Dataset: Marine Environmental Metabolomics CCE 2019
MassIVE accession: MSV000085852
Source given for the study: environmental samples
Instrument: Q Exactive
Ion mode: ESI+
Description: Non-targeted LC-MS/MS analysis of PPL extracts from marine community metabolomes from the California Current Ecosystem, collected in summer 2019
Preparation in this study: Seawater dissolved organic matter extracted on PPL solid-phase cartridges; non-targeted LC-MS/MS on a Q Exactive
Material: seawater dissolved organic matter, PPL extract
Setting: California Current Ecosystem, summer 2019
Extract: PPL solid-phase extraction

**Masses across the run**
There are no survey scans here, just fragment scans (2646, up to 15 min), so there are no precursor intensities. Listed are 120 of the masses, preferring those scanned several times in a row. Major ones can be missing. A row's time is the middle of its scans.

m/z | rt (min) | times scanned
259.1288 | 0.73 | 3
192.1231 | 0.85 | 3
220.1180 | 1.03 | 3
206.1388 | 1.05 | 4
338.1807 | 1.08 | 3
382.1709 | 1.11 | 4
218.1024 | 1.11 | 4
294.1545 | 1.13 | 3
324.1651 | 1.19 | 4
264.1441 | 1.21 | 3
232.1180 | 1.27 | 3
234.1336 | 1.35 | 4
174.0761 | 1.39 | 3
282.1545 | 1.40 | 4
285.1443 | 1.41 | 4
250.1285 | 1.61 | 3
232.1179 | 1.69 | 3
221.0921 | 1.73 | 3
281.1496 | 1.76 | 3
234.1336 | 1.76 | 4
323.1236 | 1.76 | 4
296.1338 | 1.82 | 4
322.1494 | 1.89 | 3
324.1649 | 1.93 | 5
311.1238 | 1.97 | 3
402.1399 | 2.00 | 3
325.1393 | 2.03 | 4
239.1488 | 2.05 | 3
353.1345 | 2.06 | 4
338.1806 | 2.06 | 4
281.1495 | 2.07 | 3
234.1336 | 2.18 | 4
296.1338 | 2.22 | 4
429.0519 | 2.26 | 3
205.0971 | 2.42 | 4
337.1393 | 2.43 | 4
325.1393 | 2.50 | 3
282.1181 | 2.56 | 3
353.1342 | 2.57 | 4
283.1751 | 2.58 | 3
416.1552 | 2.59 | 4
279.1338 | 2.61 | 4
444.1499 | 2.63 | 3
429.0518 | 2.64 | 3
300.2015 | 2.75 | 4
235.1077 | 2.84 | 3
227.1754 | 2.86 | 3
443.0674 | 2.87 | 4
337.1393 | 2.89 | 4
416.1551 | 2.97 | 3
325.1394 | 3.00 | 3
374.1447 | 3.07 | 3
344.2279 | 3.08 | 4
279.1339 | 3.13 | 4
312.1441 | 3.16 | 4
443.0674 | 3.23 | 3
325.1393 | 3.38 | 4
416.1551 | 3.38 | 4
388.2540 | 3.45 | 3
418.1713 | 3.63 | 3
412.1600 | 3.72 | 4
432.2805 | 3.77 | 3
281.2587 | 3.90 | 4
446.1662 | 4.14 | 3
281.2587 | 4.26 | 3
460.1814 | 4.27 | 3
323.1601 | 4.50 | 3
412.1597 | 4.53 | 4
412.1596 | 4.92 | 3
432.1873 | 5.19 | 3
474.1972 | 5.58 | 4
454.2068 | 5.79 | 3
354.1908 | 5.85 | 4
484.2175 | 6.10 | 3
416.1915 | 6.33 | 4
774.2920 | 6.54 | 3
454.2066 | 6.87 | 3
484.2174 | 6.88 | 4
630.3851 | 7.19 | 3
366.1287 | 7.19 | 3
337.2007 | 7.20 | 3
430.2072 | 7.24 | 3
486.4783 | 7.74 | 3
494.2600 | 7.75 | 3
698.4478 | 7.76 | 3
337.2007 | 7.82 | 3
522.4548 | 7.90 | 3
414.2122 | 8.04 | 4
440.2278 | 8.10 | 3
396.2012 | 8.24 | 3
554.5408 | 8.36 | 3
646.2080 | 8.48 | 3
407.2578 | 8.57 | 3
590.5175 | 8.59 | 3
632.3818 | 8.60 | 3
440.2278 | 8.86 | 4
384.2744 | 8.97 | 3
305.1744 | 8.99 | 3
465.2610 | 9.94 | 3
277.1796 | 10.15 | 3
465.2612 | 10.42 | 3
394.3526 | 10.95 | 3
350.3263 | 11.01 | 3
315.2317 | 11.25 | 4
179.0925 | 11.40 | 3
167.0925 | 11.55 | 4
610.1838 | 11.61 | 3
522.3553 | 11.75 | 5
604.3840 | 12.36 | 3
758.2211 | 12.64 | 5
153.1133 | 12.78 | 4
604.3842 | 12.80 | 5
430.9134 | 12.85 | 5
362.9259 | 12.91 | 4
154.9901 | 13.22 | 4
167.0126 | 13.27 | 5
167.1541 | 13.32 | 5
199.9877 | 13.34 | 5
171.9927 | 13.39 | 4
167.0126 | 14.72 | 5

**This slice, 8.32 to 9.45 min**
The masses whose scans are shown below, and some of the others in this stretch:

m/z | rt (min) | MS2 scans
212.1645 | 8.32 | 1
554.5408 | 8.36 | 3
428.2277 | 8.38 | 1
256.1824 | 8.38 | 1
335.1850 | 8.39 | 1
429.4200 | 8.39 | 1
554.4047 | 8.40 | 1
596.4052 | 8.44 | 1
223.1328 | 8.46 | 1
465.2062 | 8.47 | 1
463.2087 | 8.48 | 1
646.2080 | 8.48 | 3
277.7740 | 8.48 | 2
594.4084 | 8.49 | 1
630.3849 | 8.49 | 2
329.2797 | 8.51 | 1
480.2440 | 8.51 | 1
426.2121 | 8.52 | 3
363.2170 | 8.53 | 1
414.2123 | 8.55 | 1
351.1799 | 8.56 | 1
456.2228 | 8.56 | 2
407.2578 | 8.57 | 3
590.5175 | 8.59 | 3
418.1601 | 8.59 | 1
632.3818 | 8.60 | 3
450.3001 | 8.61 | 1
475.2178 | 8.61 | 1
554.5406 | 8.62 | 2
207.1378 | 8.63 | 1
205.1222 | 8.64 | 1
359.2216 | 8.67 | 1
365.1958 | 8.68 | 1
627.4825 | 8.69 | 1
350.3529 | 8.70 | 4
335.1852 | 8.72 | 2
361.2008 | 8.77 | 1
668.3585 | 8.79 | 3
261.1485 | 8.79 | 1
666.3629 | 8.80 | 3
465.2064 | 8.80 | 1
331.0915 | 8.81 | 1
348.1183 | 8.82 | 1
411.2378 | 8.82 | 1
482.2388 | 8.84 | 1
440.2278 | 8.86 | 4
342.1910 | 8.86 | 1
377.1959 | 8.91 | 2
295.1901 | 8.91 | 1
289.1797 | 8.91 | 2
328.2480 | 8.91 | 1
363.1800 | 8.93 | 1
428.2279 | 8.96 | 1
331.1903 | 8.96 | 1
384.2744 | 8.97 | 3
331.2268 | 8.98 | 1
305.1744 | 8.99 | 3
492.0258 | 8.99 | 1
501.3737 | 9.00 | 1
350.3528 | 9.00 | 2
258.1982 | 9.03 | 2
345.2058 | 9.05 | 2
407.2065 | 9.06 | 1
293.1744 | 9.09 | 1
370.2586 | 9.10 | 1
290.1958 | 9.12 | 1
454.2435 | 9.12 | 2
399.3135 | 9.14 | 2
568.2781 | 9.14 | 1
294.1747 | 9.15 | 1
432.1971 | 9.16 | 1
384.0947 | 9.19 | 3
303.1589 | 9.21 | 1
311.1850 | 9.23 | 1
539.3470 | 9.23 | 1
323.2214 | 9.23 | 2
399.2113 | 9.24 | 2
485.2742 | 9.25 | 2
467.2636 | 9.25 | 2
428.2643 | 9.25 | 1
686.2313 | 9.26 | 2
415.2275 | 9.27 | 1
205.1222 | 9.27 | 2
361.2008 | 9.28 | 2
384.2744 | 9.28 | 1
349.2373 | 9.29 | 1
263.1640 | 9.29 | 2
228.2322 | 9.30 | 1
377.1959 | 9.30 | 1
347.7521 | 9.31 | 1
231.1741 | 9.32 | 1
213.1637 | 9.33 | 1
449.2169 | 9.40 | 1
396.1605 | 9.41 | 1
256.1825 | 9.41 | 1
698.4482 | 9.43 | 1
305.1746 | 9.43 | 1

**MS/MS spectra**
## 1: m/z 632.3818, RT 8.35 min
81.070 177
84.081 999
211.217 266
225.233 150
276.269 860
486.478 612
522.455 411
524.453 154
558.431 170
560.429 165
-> Fragments with one fitting formula: 84.081 C5H10N+, 81.070 C6H9+. Commonly read as 84.081 (lysine or pipecolate immonium), though other structures fit. No confident formula. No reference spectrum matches.

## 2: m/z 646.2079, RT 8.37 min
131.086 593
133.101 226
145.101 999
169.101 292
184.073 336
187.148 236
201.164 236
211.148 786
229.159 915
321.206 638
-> Fragments with one fitting formula: 169.101 C13H13+, 145.101 C11H13+, 133.101 C10H13+, 131.086 C10H11+. Candidate ion formulas, none certain: C38H32NO9+, score 0.18. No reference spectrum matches.

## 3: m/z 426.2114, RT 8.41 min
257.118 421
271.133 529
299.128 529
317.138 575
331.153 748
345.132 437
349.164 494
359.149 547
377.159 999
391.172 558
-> Ion formula C21H32NO8+; adduct and structure open.
Peak assignments:
- 359.149 C20H23O6+
- 349.164 C19H25O6+ (loss of C2H7NO2)
- 317.138 C18H21O5+
- 299.128 C18H19O4+

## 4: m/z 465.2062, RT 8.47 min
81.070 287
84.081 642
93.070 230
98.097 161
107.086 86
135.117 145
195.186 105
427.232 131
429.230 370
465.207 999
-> Precursor loses HCl to 429.230. Fragments with one fitting formula: 135.117 C10H15+, 107.086 C8H11+, 98.097 C6H12N+, 93.070 C7H9+, 84.081 C5H10N+, 81.070 C6H9+. Commonly read as 84.081 (lysine or pipecolate immonium), though other structures fit. No confident formula. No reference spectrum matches.

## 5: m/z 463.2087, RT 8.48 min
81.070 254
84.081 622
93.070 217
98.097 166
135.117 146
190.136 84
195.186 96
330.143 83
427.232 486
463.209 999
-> Fragments with one fitting formula: 135.117 C10H15+, 98.097 C6H12N+, 93.070 C7H9+, 84.081 C5H10N+, 81.070 C6H9+. Commonly read as 84.081 (lysine or pipecolate immonium), though other structures fit. No confident formula. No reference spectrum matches.

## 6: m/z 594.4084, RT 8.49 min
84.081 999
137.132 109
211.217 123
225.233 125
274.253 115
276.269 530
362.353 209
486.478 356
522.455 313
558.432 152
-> Fragments with one fitting formula: 137.132 C10H17+, 84.081 C5H10N+. Commonly read as 84.081 (lysine or pipecolate immonium), though other structures fit. No confident formula. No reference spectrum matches.

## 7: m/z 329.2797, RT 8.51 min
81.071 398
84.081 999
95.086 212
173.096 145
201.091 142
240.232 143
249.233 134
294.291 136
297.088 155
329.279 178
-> Likely formula C18H36N2O3 ([M+H]+, ion C18H37N2O3+).
Peak assignments:
- 329.279 precursor
- 249.233 C16H29N2+
- 240.232 C15H30NO+ (loss of C3H7NO2)
- 173.096 C12H13O+
- 95.086 C7H11+
- 84.081 C5H10N+
- 81.071 C6H9+
Ranked candidates for C18H36N2O3 [M+H]+:
- Lauroyl Lysine, CCCCCCCCCCCC(=O)NCCCCC(N)C(=O)O: 41%
- Lys-C12:0, CCCCCCCCCCCC(=O)NC(CCCCN)C(=O)O: 5%
- not listed: 54%

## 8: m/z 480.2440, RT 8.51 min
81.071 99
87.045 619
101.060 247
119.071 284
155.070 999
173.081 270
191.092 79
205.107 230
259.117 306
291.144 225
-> Likely formula C21H34O11 ([M+NH4]+, ion C21H38NO11+). Likely class: Carboxylic acids and derivatives.
Peak assignments:
- 291.144 C13H23O7+ (loss of C8H15NO4)
- 259.117 C12H19O6+
- 205.107 C9H17O5+
- 191.092 C8H15O5+
- 173.081 C8H13O4+
- 155.070 C8H11O3+
- 119.071 C5H11O3+
- 101.060 C5H9O2+
- 87.045 C4H7O2+
- 81.071 C6H9+
Ranked candidates for C21H34O11 [M+NH4]+:
- COC(=O)CC(C)OC(=O)CC(C)OC(=O)CC(C)OC(=O)CC(C)OC(=O)CC(C)O (in silico): 18%
- not listed: 82%

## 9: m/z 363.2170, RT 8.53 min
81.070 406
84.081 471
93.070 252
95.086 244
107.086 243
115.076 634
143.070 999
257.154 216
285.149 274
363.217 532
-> Fragments with one fitting formula: 143.070 C7H11O3+, 115.076 C6H11O2+, 107.086 C8H11+, 95.086 C7H11+, 93.070 C7H9+, 84.081 C5H10N+, 81.070 C6H9+. Commonly read as 84.081 (lysine or pipecolate immonium), though other structures fit. No confident formula. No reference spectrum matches.

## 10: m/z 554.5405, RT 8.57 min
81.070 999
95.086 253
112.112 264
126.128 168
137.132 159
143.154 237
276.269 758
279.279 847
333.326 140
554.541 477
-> Ion formula probably C37H68N3+.
Peak assignments:
- 554.541 precursor
- 333.326 C22H41N2+
- 279.279 C18H35N2+
- 276.269 C19H34N+
- 143.154 C8H19N2+
- 137.132 C10H17+
- 126.128 C8H16N+
- 112.112 C7H14N+
- 95.086 C7H11+
- 81.070 C6H9+

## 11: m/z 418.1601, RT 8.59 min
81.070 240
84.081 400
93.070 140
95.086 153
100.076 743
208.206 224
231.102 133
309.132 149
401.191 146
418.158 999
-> Fragments with one fitting formula: 100.076 C5H10NO+, 95.086 C7H11+, 93.070 C7H9+, 84.081 C5H10N+, 81.070 C6H9+. Commonly read as 84.081 (lysine or pipecolate immonium), though other structures fit. Candidate ion formulas, none certain: C16H30NNaO8P+, score 0.17. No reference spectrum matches.

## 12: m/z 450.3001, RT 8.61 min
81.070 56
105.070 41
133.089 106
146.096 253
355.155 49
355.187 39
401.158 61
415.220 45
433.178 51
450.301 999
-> Ion formula probably C29H40NO3+. This scan alone may not settle the call.
Peak assignments:
- 450.301 precursor
- 146.096 C10H12N+
- 105.070 C8H9+
- 81.070 C6H9+

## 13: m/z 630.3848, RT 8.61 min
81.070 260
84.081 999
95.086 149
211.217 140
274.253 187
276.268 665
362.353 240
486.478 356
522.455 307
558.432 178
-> Ion formula probably C32H56NO11+. This ion alone may not settle the call.
Peak assignments:
- 276.268 C19H34N+
- 274.253 C19H32N+
- 95.086 C7H11+
- 84.081 C5H10N+
- 81.070 C6H9+

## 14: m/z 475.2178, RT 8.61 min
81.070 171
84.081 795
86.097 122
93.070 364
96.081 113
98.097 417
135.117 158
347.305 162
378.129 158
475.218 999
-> Fragments with one fitting formula: 135.117 C10H15+, 98.097 C6H12N+, 96.081 C6H10N+, 93.070 C7H9+, 86.097 C5H12N+, 84.081 C5H10N+, 81.070 C6H9+. Commonly read as 86.097 (leucine or isoleucine immonium), 84.081 (lysine or pipecolate immonium), though other structures fit. No confident formula. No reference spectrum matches.

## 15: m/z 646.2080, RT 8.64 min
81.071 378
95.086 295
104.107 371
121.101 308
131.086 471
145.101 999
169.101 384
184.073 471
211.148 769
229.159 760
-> Fragments with one fitting formula: 169.101 C13H13+, 145.101 C11H13+, 131.086 C10H11+, 121.101 C9H13+, 104.107 C5H14NO+, 95.086 C7H11+, 81.071 C6H9+. Commonly read as 104.107 (choline), though other structures fit. Candidate ion formulas, none certain: C38H32NO9+, score 0.15. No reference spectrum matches.

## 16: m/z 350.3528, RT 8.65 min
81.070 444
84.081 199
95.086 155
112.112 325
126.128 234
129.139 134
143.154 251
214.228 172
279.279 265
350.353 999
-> Tentatively CC(C)=CCCC(C)=CCCC(C)=CCNCCCNCCCCN or a related isomer (C22H43N3, [M+H]+). Likely class: Organonitrogen compounds.
Peak assignments:
- 350.353 precursor
- 279.279 C18H35N2+ (loss of C4H9N)
- 214.228 C12H28N3+ (loss of C10H16)
- 143.154 C8H19N2+
- 129.139 C7H17N2+
- 126.128 C8H16N+
- 112.112 C7H14N+
- 95.086 C7H11+
- 84.081 C5H10N+
- 81.070 C6H9+

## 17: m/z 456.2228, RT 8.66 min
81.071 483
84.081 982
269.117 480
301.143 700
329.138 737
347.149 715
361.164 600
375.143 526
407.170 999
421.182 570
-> Ion formula C22H34NO9+; adduct and structure open.
Peak assignments:
- 347.149 C19H23O6+
- 329.138 C19H21O5+
- 81.071 C6H9+

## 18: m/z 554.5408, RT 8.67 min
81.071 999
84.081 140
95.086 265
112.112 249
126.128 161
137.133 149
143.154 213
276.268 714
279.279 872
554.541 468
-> Ion formula probably C37H68N3+.
Peak assignments:
- 554.541 precursor
- 279.279 C18H35N2+
- 276.268 C19H34N+
- 143.154 C8H19N2+
- 137.133 C10H17+
- 126.128 C8H16N+
- 112.112 C7H14N+
- 95.086 C7H11+
- 84.081 C5H10N+
- 81.071 C6H9+

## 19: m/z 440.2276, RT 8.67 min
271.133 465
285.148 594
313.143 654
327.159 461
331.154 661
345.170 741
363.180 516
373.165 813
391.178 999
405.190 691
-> Likely formula C22H30O8 ([M+NH4]+, ion C22H34NO8+).
Peak assignments:
- 373.165 C21H25O6+
- 363.180 C20H27O6+ (loss of C2H7NO2)
- 345.170 C20H25O5+
- 331.154 C19H23O5+
- 327.159 C20H23O4+
- 313.143 C19H21O4+

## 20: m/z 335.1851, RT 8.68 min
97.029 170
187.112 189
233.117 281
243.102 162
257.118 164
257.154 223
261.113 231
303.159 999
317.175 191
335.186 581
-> Ion formula C19H27O5+; adduct and structure open.
Peak assignments:
- 335.186 precursor
- 317.175 C19H25O4+ (loss of H2O)
- 261.113 C15H17O4+ (loss of C4H10O)
- 257.154 C17H21O2+ (loss of C2H6O3)
- 257.118 C16H17O3+
- 233.117 C14H17O3+ (loss of C5H10O2)
- 187.112 C13H15O+ (loss of C6H12O4)
- 97.029 C5H5O2+

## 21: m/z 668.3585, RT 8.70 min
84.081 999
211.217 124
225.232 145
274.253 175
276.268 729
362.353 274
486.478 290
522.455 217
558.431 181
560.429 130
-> Fragments with one fitting formula: 84.081 C5H10N+. Commonly read as 84.081 (lysine or pipecolate immonium), though other structures fit. No confident formula. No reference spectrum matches.

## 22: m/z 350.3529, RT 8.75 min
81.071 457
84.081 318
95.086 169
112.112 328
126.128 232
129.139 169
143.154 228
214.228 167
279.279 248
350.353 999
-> Tentatively CC(C)=CCCC(C)=CCCC(C)=CCNCCCNCCCCN or a related isomer (C22H43N3, [M+H]+).
Peak assignments:
- 350.353 precursor
- 279.279 C18H35N2+ (loss of C4H9N)
- 214.228 C12H28N3+ (loss of C10H16)
- 143.154 C8H19N2+
- 129.139 C7H17N2+
- 126.128 C8H16N+
- 112.112 C7H14N+
- 95.086 C7H11+
- 84.081 C5H10N+
- 81.071 C6H9+

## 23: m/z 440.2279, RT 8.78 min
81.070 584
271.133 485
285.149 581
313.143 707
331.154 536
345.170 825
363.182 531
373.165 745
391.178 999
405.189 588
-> Likely formula C22H30O8 ([M+NH4]+, ion C22H34NO8+).
Peak assignments:
- 373.165 C21H25O6+
- 363.182 C20H27O6+ (loss of C2H7NO2)
- 345.170 C20H25O5+
- 331.154 C19H23O5+
- 313.143 C19H21O4+
- 81.070 C6H9+

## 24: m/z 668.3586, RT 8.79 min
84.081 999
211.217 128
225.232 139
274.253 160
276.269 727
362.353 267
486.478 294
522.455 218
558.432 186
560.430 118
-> Fragments with one fitting formula: 84.081 C5H10N+. Commonly read as 84.081 (lysine or pipecolate immonium), though other structures fit. No confident formula. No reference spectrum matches.

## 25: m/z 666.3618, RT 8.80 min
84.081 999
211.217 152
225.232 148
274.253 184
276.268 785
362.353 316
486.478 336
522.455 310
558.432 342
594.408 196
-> Fragments with one fitting formula: 84.081 C5H10N+. Commonly read as 84.081 (lysine or pipecolate immonium), though other structures fit. No confident formula. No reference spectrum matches.

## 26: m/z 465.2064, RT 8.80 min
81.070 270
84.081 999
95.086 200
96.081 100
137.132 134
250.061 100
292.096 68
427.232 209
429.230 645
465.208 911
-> Precursor loses HCl to 429.230. Fragments with one fitting formula: 137.132 C10H17+, 96.081 C6H10N+, 95.086 C7H11+, 84.081 C5H10N+, 81.070 C6H9+. Commonly read as 84.081 (lysine or pipecolate immonium), though other structures fit. No confident formula. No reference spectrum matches.

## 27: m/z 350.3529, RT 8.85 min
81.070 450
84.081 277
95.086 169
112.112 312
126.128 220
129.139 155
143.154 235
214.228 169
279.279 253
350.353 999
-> Tentatively CC(C)=CCCC(C)=CCCC(C)=CCNCCCNCCCCN or a related isomer (C22H43N3, [M+H]+).
Peak assignments:
- 350.353 precursor
- 279.279 C18H35N2+ (loss of C4H9N)
- 214.228 C12H28N3+ (loss of C10H16)
- 143.154 C8H19N2+
- 129.139 C7H17N2+
- 126.128 C8H16N+
- 112.112 C7H14N+
- 95.086 C7H11+
- 84.081 C5H10N+
- 81.070 C6H9+

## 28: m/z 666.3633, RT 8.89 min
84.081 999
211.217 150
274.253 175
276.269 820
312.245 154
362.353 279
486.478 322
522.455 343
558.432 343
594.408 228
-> Fragments with one fitting formula: 84.081 C5H10N+. Commonly read as 84.081 (lysine or pipecolate immonium), though other structures fit. No confident formula. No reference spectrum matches.

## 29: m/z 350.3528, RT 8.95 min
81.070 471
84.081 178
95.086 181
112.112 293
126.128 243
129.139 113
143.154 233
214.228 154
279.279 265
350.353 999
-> Tentatively CC(C)=CCCC(C)=CCCC(C)=CCNCCCNCCCCN or a related isomer (C22H43N3, [M+H]+). Likely class: Organonitrogen compounds.
Peak assignments:
- 350.353 precursor
- 279.279 C18H35N2+ (loss of C4H9N)
- 214.228 C12H28N3+ (loss of C10H16)
- 143.154 C8H19N2+
- 129.139 C7H17N2+
- 126.128 C8H16N+
- 112.112 C7H14N+
- 95.086 C7H11+
- 84.081 C5H10N+
- 81.070 C6H9+

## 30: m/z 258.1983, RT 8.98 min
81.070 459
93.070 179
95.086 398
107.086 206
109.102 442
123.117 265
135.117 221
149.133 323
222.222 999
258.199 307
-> Precursor loses HCl to 222.222. Fragments with one fitting formula: 149.133 C11H17+, 135.117 C10H15+, 123.117 C9H15+, 109.102 C8H13+, 107.086 C8H11+, 95.086 C7H11+, 93.070 C7H9+, 81.070 C6H9+. Candidate ion formulas, none certain: C15H29ClN+, score 0.09. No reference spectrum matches.

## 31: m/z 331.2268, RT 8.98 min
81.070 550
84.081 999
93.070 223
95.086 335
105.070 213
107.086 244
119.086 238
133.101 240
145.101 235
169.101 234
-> Fragments with one fitting formula: 169.101 C13H13+, 145.101 C11H13+, 133.101 C10H13+, 119.086 C9H11+, 107.086 C8H11+, 105.070 C8H9+, 95.086 C7H11+, 93.070 C7H9+, 84.081 C5H10N+, 81.070 C6H9+. Commonly read as 84.081 (lysine or pipecolate immonium), though other structures fit. No confident formula. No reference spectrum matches.

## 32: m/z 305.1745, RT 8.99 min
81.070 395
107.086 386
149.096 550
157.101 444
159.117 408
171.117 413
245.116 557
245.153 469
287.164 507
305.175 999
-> Ion formula C18H25O4+; adduct and structure open.
Peak assignments:
- 305.175 precursor
- 287.164 C18H23O3+ (loss of H2O)
- 245.153 C16H21O2+ (loss of C2H4O2)
- 171.117 C13H15+ (loss of C5H10O4)
- 159.117 C12H15+ (loss of C6H10O4)
- 157.101 C12H13+ (loss of C6H12O4)
- 149.096 C10H13O+ (loss of C8H12O3)
- 107.086 C8H11+ (loss of C10H14O4)
- 81.070 C6H9+

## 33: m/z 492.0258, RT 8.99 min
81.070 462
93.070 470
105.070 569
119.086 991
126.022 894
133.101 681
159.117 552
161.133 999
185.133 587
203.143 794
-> Fragments with one fitting formula: 161.133 C12H17+, 133.101 C10H13+, 119.086 C9H11+, 105.070 C8H9+, 93.070 C7H9+, 81.070 C6H9+. No confident formula. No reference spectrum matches.

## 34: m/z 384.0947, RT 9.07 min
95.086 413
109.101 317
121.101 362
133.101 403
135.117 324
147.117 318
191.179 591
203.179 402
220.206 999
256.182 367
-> Fragments with one fitting formula: 147.117 C11H15+, 135.117 C10H15+, 133.101 C10H13+, 121.101 C9H13+, 109.101 C8H13+, 95.086 C7H11+. No confident formula. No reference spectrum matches.

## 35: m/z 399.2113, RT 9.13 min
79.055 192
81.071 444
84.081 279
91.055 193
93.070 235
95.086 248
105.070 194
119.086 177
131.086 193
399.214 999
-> Fragments with one fitting formula: 131.086 C10H11+, 119.086 C9H11+, 105.070 C8H9+, 95.086 C7H11+, 93.070 C7H9+, 91.055 C7H7+, 84.081 C5H10N+, 81.071 C6H9+, 79.055 C6H7+. Commonly read as 91.055 (benzyl or tropylium), 84.081 (lysine or pipecolate immonium), though other structures fit. Candidate ion formulas, none certain: C19H31N2O7+, score 0.12. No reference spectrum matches.

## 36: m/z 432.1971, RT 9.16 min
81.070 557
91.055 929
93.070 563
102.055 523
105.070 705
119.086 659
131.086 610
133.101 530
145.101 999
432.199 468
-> Fragments with one fitting formula: 145.101 C11H13+, 133.101 C10H13+, 131.086 C10H11+, 119.086 C9H11+, 105.070 C8H9+, 102.055 C4H8NO2+, 93.070 C7H9+, 91.055 C7H7+, 81.070 C6H9+. Commonly read as 91.055 (benzyl or tropylium), though other structures fit. Candidate ion formulas, none certain: C18H30N3O9+, score 0.49; C27H27FNO3+, score 0.13. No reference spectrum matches.

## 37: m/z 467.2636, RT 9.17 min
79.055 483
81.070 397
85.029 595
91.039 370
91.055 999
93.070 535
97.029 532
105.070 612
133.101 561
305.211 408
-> Likely the lipid MGMG 16:4 (C25H40O9, [M+H-H2O]+).
Peak assignments:
- 305.211 C19H29O3+ (loss of C6H10O5)
- 133.101 C10H13+
- 105.070 C8H9+
- 97.029 C5H5O2+
- 93.070 C7H9+
- 91.055 C7H7+
- 91.039 C3H7O3+
- 85.029 C4H5O2+
- 81.070 C6H9+
- 79.055 C6H7+

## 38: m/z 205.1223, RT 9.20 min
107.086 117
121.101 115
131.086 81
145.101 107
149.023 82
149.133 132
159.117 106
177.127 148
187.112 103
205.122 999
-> Precursor loses H2O to 187.112, CO to 177.127, CH2O2 to 159.117, C2H4O2 to 145.101. Fragments with one fitting formula: 159.117 C12H15+, 149.133 C11H17+, 145.101 C11H13+, 131.086 C10H11+, 121.101 C9H13+, 107.086 C8H11+. No confident formula. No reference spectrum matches.

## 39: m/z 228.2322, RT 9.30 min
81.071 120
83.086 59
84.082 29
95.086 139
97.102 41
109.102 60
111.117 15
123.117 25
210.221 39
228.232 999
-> Likely formula C14H29NO ([M+H]+, ion C14H30NO+).
Peak assignments:
- 228.232 precursor
- 210.221 C14H28N+ (loss of H2O)
- 123.117 C9H15+
- 111.117 C8H15+ (loss of C6H15NO)
- 109.102 C8H13+
- 97.102 C7H13+ (loss of C7H17NO)
- 95.086 C7H11+
- 84.082 C5H10N+ (loss of C9H20O)
- 83.086 C6H11+ (loss of C8H19NO)
- 81.071 C6H9+

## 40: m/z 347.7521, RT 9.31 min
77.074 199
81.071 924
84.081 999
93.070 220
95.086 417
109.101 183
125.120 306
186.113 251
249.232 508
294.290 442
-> Fragments with one fitting formula: 109.101 C8H13+, 95.086 C7H11+, 93.070 C7H9+, 84.081 C5H10N+, 81.071 C6H9+. Commonly read as 84.081 (lysine or pipecolate immonium), though other structures fit. No confident formula. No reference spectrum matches.

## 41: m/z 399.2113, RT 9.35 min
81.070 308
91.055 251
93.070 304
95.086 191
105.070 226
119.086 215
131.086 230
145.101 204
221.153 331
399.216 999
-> Fragments with one fitting formula: 145.101 C11H13+, 131.086 C10H11+, 119.086 C9H11+, 105.070 C8H9+, 95.086 C7H11+, 93.070 C7H9+, 91.055 C7H7+, 81.070 C6H9+. Commonly read as 91.055 (benzyl or tropylium), though other structures fit. Candidate ion formulas, none certain: C19H31N2O7+, score 0.14. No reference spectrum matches.

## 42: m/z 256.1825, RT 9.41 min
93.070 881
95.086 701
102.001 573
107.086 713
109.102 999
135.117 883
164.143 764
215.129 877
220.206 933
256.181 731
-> Precursor loses HCl to 220.206. Fragments with one fitting formula: 164.143 C11H18N+, 135.117 C10H15+, 109.102 C8H13+, 107.086 C8H11+, 95.086 C7H11+, 93.070 C7H9+. No confident formula. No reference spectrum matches.

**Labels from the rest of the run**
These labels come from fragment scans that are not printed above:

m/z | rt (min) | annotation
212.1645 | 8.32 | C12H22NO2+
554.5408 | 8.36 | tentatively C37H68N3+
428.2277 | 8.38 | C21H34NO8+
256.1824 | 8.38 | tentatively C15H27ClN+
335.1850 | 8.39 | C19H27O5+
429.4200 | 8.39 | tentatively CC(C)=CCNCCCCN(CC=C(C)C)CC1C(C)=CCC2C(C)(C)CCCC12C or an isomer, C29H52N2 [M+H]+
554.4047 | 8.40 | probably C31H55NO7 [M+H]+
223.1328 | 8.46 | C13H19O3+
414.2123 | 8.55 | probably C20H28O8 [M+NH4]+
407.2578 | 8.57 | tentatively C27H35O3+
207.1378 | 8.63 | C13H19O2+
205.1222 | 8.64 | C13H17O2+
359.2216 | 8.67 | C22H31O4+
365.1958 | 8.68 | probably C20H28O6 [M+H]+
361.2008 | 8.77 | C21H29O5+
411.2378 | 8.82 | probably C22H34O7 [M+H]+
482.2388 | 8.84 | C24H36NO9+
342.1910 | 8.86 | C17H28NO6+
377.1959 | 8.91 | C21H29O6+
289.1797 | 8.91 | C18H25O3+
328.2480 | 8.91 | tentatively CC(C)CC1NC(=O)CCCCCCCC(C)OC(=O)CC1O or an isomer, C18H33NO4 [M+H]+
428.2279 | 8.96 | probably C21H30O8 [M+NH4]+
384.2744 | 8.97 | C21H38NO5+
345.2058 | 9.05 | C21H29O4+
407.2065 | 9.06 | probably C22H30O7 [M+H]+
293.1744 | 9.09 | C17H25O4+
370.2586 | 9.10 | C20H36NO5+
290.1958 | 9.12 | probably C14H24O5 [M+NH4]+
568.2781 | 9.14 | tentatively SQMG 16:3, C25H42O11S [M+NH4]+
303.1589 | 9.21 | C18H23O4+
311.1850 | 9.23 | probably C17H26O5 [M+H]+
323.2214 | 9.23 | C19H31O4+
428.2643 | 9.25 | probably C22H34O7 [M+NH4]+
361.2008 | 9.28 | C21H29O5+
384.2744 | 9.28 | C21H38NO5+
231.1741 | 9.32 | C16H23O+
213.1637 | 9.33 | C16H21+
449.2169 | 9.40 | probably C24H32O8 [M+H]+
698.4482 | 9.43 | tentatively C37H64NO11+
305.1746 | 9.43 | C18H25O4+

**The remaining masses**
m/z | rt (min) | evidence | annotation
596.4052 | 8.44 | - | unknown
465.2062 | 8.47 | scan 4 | unknown
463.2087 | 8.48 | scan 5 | unknown
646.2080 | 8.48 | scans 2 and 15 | unknown
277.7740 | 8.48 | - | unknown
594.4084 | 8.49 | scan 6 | unknown
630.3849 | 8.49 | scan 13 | tentatively C32H56NO11+
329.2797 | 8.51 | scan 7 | probably C18H36N2O3 [M+H]+
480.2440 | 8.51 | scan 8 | probably C21H34O11 [M+NH4]+
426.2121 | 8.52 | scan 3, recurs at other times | C21H32NO8+ (perhaps background, or a peak's tail)
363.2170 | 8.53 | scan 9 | unknown
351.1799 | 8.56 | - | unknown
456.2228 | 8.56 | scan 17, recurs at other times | C22H34NO9+ (perhaps background, or a peak's tail)
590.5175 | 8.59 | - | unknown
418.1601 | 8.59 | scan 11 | unknown
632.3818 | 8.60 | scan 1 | unknown
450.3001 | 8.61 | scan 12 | tentatively C29H40NO3+
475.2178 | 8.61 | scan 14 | unknown
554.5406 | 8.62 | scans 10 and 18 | tentatively C37H68N3+
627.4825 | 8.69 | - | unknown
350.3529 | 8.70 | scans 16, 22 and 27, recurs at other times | tentatively CC(C)=CCCC(C)=CCCC(C)=CCNCCCNCCCCN or an isomer, C22H43N3 [M+H]+ (perhaps background, or a peak's tail)
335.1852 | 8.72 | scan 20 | C19H27O5+
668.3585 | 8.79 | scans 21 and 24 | unknown
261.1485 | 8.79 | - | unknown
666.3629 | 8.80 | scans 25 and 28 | unknown
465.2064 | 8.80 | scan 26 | unknown
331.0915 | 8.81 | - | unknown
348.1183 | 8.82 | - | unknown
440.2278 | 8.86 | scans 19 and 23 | probably C22H30O8 [M+NH4]+
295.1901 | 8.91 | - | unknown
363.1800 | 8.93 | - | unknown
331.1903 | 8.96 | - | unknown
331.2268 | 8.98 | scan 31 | unknown
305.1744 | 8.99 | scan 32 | C18H25O4+
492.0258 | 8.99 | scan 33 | unknown
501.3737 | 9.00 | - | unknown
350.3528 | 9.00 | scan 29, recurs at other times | tentatively CC(C)=CCCC(C)=CCCC(C)=CCNCCCNCCCCN or an isomer, C22H43N3 [M+H]+ (perhaps background, or a peak's tail)
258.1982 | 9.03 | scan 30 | unknown
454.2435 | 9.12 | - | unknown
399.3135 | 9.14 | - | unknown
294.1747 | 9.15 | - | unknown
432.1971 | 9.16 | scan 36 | unknown
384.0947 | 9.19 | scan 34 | unknown
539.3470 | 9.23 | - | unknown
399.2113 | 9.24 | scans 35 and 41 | unknown
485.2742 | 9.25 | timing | probably [M+H]+ of the molecule that gives 467.2636 (likely MGMG 16:4)
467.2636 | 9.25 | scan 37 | likely MGMG 16:4, C25H40O9 [M+H-H2O]+
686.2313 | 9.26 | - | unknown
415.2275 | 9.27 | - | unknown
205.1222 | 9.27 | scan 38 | unknown
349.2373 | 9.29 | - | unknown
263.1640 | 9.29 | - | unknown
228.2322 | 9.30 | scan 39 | probably C14H29NO [M+H]+
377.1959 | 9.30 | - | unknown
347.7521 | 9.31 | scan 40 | unknown
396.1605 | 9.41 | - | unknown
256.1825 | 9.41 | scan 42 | unknown

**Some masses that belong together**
- At 9.25 min, 2 masses probably come from one molecule, likely MGMG 16:4 (C25H40O9): 467.2636 [M+H-H2O]+ and 485.2742 [M+H]+.